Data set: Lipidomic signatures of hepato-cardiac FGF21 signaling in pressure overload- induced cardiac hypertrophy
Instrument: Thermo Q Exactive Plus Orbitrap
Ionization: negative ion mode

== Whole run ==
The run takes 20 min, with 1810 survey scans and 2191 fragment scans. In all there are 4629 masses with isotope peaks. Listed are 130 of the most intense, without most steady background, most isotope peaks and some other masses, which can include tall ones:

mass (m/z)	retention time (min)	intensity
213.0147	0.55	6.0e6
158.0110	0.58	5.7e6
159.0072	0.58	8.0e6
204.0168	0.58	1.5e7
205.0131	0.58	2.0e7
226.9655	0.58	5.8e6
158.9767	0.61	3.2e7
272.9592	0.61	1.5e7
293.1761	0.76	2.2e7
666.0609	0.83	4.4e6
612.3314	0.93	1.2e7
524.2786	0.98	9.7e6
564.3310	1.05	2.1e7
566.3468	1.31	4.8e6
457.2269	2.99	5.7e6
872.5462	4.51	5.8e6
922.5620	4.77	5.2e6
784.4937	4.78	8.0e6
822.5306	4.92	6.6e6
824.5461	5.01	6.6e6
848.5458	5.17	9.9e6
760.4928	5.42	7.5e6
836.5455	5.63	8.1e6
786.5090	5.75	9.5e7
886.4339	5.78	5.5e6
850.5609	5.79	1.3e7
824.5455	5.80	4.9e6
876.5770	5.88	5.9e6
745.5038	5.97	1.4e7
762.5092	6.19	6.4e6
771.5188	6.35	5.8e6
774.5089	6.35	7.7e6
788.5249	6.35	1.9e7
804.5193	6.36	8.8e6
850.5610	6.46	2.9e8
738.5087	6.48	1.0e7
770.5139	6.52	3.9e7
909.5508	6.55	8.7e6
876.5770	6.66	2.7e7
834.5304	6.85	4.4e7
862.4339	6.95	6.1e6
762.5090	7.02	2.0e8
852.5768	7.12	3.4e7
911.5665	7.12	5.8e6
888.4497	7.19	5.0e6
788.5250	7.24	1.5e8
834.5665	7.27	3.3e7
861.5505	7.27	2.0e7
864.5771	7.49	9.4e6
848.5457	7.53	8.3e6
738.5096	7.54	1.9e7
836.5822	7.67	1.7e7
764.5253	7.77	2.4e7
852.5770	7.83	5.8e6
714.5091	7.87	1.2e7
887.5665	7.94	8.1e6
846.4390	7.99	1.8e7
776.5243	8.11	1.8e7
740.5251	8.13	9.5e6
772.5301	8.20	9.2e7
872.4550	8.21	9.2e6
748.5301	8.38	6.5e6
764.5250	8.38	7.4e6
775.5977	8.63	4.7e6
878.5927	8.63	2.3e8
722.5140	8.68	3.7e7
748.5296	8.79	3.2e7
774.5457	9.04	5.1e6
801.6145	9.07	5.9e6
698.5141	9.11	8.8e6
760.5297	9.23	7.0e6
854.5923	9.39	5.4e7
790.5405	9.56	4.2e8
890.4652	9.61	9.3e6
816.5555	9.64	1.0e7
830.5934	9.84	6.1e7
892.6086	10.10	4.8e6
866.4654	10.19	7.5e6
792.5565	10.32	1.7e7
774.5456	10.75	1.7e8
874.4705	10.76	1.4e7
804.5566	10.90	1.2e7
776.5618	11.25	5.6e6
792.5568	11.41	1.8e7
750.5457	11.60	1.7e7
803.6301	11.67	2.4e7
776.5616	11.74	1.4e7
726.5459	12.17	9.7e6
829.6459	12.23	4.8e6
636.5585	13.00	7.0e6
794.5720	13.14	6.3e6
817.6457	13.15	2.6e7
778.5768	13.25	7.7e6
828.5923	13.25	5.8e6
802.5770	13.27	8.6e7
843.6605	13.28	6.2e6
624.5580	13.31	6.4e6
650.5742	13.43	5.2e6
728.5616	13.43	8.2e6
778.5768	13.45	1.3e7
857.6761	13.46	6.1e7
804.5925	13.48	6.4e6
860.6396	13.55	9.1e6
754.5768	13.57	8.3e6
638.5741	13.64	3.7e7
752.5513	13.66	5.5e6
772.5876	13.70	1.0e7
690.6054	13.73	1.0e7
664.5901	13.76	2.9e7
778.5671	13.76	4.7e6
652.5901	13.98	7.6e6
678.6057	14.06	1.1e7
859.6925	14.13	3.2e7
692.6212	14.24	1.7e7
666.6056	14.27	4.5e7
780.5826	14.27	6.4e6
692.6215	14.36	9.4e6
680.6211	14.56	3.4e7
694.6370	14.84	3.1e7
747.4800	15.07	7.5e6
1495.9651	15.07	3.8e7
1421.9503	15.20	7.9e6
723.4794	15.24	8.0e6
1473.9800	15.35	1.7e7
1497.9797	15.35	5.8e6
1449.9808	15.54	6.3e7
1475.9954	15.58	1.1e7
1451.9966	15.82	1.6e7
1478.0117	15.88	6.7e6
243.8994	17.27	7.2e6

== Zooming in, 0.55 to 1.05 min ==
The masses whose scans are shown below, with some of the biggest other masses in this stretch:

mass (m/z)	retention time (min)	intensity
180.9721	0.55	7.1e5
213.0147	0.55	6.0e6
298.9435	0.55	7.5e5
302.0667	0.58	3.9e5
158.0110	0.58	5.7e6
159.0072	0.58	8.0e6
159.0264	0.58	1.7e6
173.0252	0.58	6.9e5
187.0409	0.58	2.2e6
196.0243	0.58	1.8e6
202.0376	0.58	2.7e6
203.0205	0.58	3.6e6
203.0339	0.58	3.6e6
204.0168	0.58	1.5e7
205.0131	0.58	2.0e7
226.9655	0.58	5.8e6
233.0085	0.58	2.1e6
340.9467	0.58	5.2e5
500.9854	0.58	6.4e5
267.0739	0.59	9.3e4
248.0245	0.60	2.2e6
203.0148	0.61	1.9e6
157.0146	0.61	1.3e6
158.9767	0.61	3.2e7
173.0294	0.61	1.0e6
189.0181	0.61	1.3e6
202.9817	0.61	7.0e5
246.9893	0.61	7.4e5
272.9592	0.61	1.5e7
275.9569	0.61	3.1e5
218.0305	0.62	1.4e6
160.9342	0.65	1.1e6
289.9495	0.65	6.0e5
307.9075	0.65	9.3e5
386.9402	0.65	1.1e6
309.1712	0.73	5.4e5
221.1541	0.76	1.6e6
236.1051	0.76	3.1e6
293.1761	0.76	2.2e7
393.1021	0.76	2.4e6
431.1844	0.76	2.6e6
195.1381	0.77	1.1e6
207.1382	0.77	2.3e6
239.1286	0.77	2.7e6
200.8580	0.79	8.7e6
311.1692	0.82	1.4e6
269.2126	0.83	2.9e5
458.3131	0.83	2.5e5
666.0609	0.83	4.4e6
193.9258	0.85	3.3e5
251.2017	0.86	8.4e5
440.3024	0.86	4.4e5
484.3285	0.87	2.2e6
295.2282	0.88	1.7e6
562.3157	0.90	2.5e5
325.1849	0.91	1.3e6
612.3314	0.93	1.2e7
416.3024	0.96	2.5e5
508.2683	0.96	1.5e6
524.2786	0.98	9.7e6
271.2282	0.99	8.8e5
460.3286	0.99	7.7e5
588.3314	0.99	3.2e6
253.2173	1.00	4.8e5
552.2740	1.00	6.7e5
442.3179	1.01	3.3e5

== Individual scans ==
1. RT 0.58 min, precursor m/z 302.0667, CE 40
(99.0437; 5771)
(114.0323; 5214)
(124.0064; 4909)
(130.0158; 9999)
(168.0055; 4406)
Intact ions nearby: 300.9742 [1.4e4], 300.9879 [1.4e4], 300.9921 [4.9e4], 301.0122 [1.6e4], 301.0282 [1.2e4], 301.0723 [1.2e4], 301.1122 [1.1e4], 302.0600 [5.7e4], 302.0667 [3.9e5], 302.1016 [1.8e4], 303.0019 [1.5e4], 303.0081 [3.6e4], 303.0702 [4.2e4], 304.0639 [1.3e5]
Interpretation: Tentatively Adenosine, Nc1ncnc2c1ncn2C1OC(CO)C(O)C1O or a related isomer (C10H13N5O4, [M+Cl]-). Estimated probability 0.60. Likely class: Purine nucleosides. Another ion of the same compound would help confirm this.

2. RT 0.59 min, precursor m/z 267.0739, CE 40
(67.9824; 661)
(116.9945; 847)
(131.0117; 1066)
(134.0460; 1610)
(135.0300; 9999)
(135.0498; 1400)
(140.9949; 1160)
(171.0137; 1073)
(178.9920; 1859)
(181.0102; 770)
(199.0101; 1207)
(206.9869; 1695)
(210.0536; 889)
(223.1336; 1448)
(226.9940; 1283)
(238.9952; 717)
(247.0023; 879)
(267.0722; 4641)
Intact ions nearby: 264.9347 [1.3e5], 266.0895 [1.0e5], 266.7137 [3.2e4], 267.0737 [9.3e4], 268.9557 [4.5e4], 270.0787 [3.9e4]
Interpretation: C10H11N4O5-; most likely C10H12N4O5 as [M-H]-. No structure assigned. Estimated probability 0.81.
Possible structures for C10H12N4O5 [M-H]- (probability): Inosine, O=c1nc[nH]c2c1ncn2C1OC(CO)C(O)C1O, p=0.34; Allopurinol riboside, OCC1OC(n2ncc3c(O)ncnc32)C(O)C1O, p=0.15; O=c1ncn(C2OC(CO)C(O)C2O)c2nc[nH]c12, p=0.03; something else, p=0.48
Peak assignments: 267.0722 C10H11N4O5- (precursor); 199.0101 C5H3N4O5- (C5H8 lost); 140.9949 C4HN2O4-; 135.0300 C4H7O5-; 134.0460 C4H8NO4-; 116.9945 C2HN2O4-

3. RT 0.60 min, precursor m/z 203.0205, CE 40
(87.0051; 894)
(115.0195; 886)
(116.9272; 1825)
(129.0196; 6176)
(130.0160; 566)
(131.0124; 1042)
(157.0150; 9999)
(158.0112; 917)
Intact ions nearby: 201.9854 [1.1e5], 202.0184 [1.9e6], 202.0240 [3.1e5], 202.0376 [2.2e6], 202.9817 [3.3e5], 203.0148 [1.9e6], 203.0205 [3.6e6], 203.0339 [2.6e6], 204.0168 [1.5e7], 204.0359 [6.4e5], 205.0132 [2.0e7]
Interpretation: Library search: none. No confident formula. Losses from the precursor: CH2O2 to 157.0150, C2H2O3 to 129.0196. The spectrum may be mixed.

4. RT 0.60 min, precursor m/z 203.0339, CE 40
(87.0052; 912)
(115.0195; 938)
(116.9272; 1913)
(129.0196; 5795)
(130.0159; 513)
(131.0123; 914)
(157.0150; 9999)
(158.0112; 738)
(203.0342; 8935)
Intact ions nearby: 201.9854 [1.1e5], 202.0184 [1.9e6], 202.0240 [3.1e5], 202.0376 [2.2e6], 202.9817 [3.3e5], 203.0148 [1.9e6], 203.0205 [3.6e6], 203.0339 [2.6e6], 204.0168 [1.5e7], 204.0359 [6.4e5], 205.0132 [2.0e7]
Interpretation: Likely inorganic or metal-containing ion. A better scan would help confirm this. Estimated probability 0.78. The spectrum may be mixed.

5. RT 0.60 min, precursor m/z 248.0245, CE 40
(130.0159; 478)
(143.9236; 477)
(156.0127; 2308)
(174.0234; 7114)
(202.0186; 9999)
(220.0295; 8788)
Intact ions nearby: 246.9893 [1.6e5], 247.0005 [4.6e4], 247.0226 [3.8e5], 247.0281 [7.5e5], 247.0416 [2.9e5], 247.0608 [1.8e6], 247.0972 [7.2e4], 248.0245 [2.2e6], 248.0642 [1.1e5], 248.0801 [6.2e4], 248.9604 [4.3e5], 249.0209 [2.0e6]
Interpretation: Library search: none. No confident formula. Losses from the precursor: CO to 220.0295, CH2O2 to 202.0186, C2H2O3 to 174.0234.

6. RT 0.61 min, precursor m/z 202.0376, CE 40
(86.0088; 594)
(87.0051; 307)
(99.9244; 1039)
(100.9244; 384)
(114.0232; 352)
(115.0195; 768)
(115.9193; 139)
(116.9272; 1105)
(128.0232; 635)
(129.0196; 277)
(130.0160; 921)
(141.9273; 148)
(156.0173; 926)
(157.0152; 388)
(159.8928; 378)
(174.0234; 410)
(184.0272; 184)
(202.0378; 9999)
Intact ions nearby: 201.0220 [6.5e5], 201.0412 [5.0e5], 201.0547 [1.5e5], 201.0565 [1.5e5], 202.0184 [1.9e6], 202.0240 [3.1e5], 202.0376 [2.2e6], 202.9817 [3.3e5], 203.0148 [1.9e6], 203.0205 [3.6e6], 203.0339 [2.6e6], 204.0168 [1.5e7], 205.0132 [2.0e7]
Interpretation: Likely inorganic or metal-containing ion. A better scan would help confirm this. Estimated probability 0.78. The spectrum may be mixed.

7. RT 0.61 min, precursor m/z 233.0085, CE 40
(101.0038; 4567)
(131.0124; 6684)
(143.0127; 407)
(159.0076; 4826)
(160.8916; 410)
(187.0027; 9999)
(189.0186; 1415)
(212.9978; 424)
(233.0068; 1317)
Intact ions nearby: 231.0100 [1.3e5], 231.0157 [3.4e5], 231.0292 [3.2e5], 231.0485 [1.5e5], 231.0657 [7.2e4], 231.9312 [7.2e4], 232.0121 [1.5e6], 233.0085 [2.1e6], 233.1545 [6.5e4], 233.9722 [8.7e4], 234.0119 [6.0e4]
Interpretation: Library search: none. Formula candidates: C5H6N4O5P-, score 0.79. Under C5H6N4O5P-: assigned ions: 189.0186 C4H6N4O3P-, 187.0027 C4H4N4O3P-. Losses from the precursor: CO2 to 189.0186, CH2O2 to 187.0027, C2H2O3 to 159.0076.

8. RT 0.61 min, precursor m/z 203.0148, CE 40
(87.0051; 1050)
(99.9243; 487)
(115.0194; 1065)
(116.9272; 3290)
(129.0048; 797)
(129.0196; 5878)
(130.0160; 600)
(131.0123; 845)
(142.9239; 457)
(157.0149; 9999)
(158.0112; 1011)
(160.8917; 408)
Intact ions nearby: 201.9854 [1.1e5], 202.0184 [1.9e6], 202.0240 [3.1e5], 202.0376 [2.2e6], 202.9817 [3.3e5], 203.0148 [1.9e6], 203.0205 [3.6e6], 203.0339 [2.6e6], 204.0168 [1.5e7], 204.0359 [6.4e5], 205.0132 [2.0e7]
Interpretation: Likely inorganic or metal-containing ion. A better scan would help confirm this. Estimated probability 0.78. The spectrum may be mixed.

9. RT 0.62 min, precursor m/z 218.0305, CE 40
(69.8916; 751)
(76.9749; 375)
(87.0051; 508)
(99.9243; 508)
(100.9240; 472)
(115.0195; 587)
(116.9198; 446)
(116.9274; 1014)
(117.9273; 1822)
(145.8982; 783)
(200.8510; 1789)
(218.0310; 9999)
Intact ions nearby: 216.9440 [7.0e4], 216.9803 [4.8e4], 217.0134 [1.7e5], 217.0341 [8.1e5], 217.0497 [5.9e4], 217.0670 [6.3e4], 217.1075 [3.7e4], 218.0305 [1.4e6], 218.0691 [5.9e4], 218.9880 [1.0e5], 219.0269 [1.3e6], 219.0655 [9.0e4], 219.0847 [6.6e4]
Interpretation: Likely inorganic or metal-containing ion. Estimated probability 0.80.

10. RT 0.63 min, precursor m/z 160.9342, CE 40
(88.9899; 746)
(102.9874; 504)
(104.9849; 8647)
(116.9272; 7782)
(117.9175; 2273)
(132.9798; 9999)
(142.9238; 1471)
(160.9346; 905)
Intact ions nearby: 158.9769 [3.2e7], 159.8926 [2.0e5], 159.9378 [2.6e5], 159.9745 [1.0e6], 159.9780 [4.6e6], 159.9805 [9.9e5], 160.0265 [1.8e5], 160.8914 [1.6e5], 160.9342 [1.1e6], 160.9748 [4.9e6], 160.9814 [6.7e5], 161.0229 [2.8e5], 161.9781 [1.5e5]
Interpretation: Likely inorganic or metal-containing ion. Estimated probability 0.80. The spectrum may be mixed.

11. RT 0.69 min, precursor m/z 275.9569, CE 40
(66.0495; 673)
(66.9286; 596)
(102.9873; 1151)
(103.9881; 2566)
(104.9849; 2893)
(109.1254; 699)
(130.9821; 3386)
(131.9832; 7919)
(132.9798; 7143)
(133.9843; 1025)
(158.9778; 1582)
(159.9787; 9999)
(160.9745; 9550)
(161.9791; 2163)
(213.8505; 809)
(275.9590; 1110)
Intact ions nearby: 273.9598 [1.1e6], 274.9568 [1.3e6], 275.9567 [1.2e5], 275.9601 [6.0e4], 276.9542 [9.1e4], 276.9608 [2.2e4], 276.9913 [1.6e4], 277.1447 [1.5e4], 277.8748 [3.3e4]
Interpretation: Likely inorganic or metal-containing ion. Estimated probability 0.80.

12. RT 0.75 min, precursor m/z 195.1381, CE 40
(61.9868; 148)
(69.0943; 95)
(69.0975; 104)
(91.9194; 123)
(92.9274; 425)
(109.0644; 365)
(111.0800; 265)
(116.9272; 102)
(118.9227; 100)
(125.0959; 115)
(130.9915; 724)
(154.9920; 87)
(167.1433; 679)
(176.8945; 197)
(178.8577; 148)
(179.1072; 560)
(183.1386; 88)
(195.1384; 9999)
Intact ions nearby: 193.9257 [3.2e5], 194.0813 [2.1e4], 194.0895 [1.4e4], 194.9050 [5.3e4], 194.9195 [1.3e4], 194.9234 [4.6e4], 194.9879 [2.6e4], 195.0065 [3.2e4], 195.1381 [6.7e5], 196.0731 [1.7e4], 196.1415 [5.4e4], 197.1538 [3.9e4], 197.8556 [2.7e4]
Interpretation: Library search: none. No confident formula. Losses from the precursor: CO to 167.1433.

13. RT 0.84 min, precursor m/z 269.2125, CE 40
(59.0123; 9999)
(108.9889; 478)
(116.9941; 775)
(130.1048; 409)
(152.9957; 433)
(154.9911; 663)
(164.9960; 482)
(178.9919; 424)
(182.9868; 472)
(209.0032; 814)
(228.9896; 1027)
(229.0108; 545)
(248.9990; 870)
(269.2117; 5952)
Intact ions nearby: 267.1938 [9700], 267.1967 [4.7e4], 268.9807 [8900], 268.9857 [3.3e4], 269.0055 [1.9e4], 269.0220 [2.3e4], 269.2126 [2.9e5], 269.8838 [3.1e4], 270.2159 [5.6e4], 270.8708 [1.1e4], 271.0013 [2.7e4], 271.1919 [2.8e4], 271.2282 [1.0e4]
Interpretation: Ion formula probably C16H29O3-. May be an in-source fragment. Much of the strong signal is not assigned to this ion.

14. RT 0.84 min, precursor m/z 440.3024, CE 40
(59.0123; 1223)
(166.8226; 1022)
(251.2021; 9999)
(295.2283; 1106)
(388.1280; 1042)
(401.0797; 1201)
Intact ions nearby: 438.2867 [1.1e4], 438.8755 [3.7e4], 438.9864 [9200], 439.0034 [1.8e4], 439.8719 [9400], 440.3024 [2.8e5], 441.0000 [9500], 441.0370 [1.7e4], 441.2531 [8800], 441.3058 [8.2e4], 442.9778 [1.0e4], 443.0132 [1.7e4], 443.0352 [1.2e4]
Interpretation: Ion formula probably C24H42NO6-. Another ion of the same compound would help confirm this. Estimated probability 0.80.
Peak assignments: 295.2283 C18H31O3-; 251.2021 C16H27O2-

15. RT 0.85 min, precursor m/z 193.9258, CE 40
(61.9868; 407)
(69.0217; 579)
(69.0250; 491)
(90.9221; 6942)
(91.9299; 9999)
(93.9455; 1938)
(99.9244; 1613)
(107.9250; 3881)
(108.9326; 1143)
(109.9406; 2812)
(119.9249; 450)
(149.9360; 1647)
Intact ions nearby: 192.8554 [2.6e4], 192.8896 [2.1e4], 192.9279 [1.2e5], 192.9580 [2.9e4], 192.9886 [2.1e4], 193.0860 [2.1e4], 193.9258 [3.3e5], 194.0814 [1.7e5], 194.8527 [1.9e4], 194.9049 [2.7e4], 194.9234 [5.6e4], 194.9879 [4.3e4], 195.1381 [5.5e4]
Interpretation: Likely inorganic or metal-containing ion. Estimated probability 0.80.

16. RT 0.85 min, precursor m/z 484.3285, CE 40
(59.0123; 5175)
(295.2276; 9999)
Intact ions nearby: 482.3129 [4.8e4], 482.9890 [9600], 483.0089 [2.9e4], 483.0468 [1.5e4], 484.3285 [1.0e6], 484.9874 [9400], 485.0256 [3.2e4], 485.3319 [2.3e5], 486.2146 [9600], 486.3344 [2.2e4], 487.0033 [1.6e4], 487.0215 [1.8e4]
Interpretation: Ion formula probably C26H46NO7-. Estimated probability 0.72.
Peak assignments: 295.2276 C18H31O3-

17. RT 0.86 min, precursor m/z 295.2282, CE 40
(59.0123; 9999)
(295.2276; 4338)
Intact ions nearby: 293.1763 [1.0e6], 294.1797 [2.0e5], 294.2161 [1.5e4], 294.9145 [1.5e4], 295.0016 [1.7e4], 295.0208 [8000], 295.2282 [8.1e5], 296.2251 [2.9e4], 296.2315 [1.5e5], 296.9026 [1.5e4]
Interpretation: Comes out with scan 16, which has this ion among its fragments, so it may be a piece broken off in the ion source. Without that clue: C18H31O3-; most likely C18H32O3 as [M-H]-. No structure assigned. Much of the strong signal is not assigned to this ion.

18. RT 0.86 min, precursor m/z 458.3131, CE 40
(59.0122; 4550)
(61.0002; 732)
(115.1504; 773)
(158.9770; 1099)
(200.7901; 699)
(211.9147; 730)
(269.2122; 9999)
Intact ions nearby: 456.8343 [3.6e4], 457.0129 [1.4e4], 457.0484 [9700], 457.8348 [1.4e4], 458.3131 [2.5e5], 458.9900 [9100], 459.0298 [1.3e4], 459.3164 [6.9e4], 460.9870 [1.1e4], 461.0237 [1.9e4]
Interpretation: Ion formula probably C24H44NO7-. Estimated probability 0.83.
Peak assignments: 269.2122 C16H29O3-

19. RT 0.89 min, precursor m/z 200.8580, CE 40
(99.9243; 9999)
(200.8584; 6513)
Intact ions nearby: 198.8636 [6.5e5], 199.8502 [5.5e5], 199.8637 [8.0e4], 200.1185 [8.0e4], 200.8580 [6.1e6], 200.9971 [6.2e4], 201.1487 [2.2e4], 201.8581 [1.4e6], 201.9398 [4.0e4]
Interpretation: Likely inorganic or metal-containing ion. Estimated probability 0.80.

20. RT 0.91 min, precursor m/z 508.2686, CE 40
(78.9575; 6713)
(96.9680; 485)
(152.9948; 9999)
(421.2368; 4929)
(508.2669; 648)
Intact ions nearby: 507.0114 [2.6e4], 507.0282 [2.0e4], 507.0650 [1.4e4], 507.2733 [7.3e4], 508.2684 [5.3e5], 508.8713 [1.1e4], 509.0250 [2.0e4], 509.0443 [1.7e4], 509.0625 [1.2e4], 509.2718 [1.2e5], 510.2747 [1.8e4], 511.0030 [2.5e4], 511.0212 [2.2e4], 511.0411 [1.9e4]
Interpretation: Probably LPS 17:1, C23H44NO9P, as [M-H]-. Estimated probability 0.87.
Peak assignments: 508.2669 C23H43NO9P- (precursor); 421.2368 C20H38O7P- (C3H5NO2 lost); 152.9948 C3H6O5P-

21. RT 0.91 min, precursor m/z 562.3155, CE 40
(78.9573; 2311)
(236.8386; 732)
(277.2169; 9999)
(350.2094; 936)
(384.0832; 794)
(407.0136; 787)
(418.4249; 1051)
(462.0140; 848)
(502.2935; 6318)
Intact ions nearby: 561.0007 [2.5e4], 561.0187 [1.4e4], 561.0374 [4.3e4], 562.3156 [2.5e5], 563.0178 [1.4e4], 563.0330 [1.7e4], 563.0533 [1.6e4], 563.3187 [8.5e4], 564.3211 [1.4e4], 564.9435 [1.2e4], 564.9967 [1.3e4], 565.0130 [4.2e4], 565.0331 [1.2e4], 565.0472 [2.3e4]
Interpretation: Fragments are those of a lysophosphatidylcholine. Mass fits LPC 18:3, C26H48NO7P, as [M+HCOO]-. The chain is known only by its carbons and double bonds.
Peak assignments: 502.2935 C25H45NO7P- (C2H4O2 lost); 350.2094 C16H33NO5P-; 277.2169 C18H29O2-

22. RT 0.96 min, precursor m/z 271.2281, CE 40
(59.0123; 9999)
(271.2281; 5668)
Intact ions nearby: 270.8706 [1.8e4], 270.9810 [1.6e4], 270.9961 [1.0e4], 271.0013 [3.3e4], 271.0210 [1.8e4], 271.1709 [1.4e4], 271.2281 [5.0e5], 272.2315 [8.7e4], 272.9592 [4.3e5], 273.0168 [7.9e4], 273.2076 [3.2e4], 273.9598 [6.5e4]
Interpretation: The ion is C16H31O3-. May be an in-source fragment. Much of the strong signal is not assigned to this ion.

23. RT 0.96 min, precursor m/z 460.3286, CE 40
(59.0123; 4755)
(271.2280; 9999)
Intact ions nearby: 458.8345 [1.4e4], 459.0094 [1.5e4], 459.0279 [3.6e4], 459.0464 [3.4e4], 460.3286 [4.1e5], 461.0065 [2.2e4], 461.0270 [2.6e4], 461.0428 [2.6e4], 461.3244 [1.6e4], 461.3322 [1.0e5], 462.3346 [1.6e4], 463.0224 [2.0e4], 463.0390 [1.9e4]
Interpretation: The ion is C24H46NO7-. Estimated probability 0.92.
Peak assignments: 271.2280 C16H31O3-

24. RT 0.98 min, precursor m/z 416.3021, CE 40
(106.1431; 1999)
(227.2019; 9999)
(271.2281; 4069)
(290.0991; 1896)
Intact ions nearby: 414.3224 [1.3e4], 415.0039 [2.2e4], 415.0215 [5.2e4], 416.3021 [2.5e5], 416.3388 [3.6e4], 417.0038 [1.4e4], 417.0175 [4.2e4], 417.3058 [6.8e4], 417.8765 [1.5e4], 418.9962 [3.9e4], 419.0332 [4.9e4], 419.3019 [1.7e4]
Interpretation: Ion formula probably C22H42NO6-. Estimated probability 0.90. Likely class: Fatty Acyls.
Peak assignments: 271.2281 C16H31O3-; 227.2019 C14H27O2-

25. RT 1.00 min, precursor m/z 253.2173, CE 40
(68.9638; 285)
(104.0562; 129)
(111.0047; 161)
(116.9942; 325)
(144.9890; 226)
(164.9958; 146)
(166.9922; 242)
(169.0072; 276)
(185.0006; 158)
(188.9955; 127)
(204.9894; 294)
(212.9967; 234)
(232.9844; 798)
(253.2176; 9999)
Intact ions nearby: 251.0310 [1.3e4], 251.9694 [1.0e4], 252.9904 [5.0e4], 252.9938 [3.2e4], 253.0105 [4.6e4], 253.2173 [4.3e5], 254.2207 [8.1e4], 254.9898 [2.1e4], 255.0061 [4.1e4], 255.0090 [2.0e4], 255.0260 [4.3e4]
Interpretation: The ion is C16H29O2-. Another ion of the same compound would help confirm this.

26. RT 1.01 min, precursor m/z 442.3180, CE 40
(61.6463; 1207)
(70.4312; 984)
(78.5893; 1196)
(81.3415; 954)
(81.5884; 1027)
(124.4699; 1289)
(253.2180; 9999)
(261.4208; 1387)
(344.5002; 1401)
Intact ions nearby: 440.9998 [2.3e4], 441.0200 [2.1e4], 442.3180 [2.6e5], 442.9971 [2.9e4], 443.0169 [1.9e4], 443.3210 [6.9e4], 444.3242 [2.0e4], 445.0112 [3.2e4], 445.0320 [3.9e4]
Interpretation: Ion formula probably C24H44NO6-. A better scan would help confirm this. Estimated probability 0.74.
Peak assignments: 253.2180 C16H29O2-

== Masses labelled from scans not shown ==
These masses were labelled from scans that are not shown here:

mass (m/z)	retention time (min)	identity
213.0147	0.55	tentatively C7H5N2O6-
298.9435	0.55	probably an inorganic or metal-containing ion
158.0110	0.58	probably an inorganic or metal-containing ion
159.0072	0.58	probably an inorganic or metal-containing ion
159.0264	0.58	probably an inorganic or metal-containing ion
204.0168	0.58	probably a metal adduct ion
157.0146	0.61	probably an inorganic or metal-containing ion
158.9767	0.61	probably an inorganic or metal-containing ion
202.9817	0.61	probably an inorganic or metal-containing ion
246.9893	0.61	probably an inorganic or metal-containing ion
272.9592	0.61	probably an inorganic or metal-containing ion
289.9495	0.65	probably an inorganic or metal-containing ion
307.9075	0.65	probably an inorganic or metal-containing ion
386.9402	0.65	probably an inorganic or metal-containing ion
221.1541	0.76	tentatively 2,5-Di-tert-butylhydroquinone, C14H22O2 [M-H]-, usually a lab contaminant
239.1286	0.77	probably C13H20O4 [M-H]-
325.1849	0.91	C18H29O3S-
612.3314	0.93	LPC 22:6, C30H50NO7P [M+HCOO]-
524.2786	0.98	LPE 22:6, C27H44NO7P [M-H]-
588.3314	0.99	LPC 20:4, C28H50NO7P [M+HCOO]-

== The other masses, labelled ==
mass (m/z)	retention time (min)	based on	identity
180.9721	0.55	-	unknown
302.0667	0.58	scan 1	tentatively Adenosine or an isomer, C10H13N5O4 [M+Cl]-
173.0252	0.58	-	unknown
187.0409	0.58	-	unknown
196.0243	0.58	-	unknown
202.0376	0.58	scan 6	probably an inorganic or metal-containing ion
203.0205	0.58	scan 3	unknown
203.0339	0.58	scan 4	probably an inorganic or metal-containing ion
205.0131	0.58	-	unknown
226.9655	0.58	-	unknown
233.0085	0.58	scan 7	unknown
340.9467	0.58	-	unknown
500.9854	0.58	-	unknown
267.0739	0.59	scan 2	probably C10H12N4O5 [M-H]-
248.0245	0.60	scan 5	unknown
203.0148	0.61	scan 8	probably an inorganic or metal-containing ion
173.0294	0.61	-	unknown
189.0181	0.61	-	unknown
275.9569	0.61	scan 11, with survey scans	probably an isotope peak of 272.9592
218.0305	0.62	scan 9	probably an inorganic or metal-containing ion
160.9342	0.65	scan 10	probably an inorganic or metal-containing ion
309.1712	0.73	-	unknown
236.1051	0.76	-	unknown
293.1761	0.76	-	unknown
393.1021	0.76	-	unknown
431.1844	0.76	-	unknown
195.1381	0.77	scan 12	unknown
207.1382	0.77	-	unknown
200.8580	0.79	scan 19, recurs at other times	probably an inorganic or metal-containing ion (perhaps background, or a peak's tail)
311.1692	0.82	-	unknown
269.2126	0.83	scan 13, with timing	C16H29O3-, probably an in-source fragment of the molecule that gives 458.3131 (tentatively C24H44NO7-)
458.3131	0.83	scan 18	tentatively C24H44NO7-
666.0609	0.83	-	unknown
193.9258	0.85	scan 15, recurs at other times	probably an inorganic or metal-containing ion (perhaps background, or a peak's tail)
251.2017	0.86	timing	probably an in-source fragment of the molecule that gives 440.3024 (tentatively C24H42NO6-)
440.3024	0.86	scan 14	tentatively C24H42NO6-
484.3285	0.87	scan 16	tentatively C26H46NO7-
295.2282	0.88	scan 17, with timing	C18H31O3-, probably an in-source fragment of the molecule that gives 484.3285 (tentatively C26H46NO7-)
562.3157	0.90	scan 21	LPC 18:3, C26H48NO7P [M+HCOO]-
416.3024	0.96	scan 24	tentatively C22H42NO6-
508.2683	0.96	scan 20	likely LPS 17:1, C23H44NO9P [M-H]-
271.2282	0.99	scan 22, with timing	C16H31O3-, probably an in-source fragment of the molecule that gives 460.3286 (C24H46NO7-)
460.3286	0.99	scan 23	C24H46NO7-
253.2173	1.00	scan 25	probably C16H29O2-
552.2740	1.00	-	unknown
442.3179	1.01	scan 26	tentatively C24H44NO6-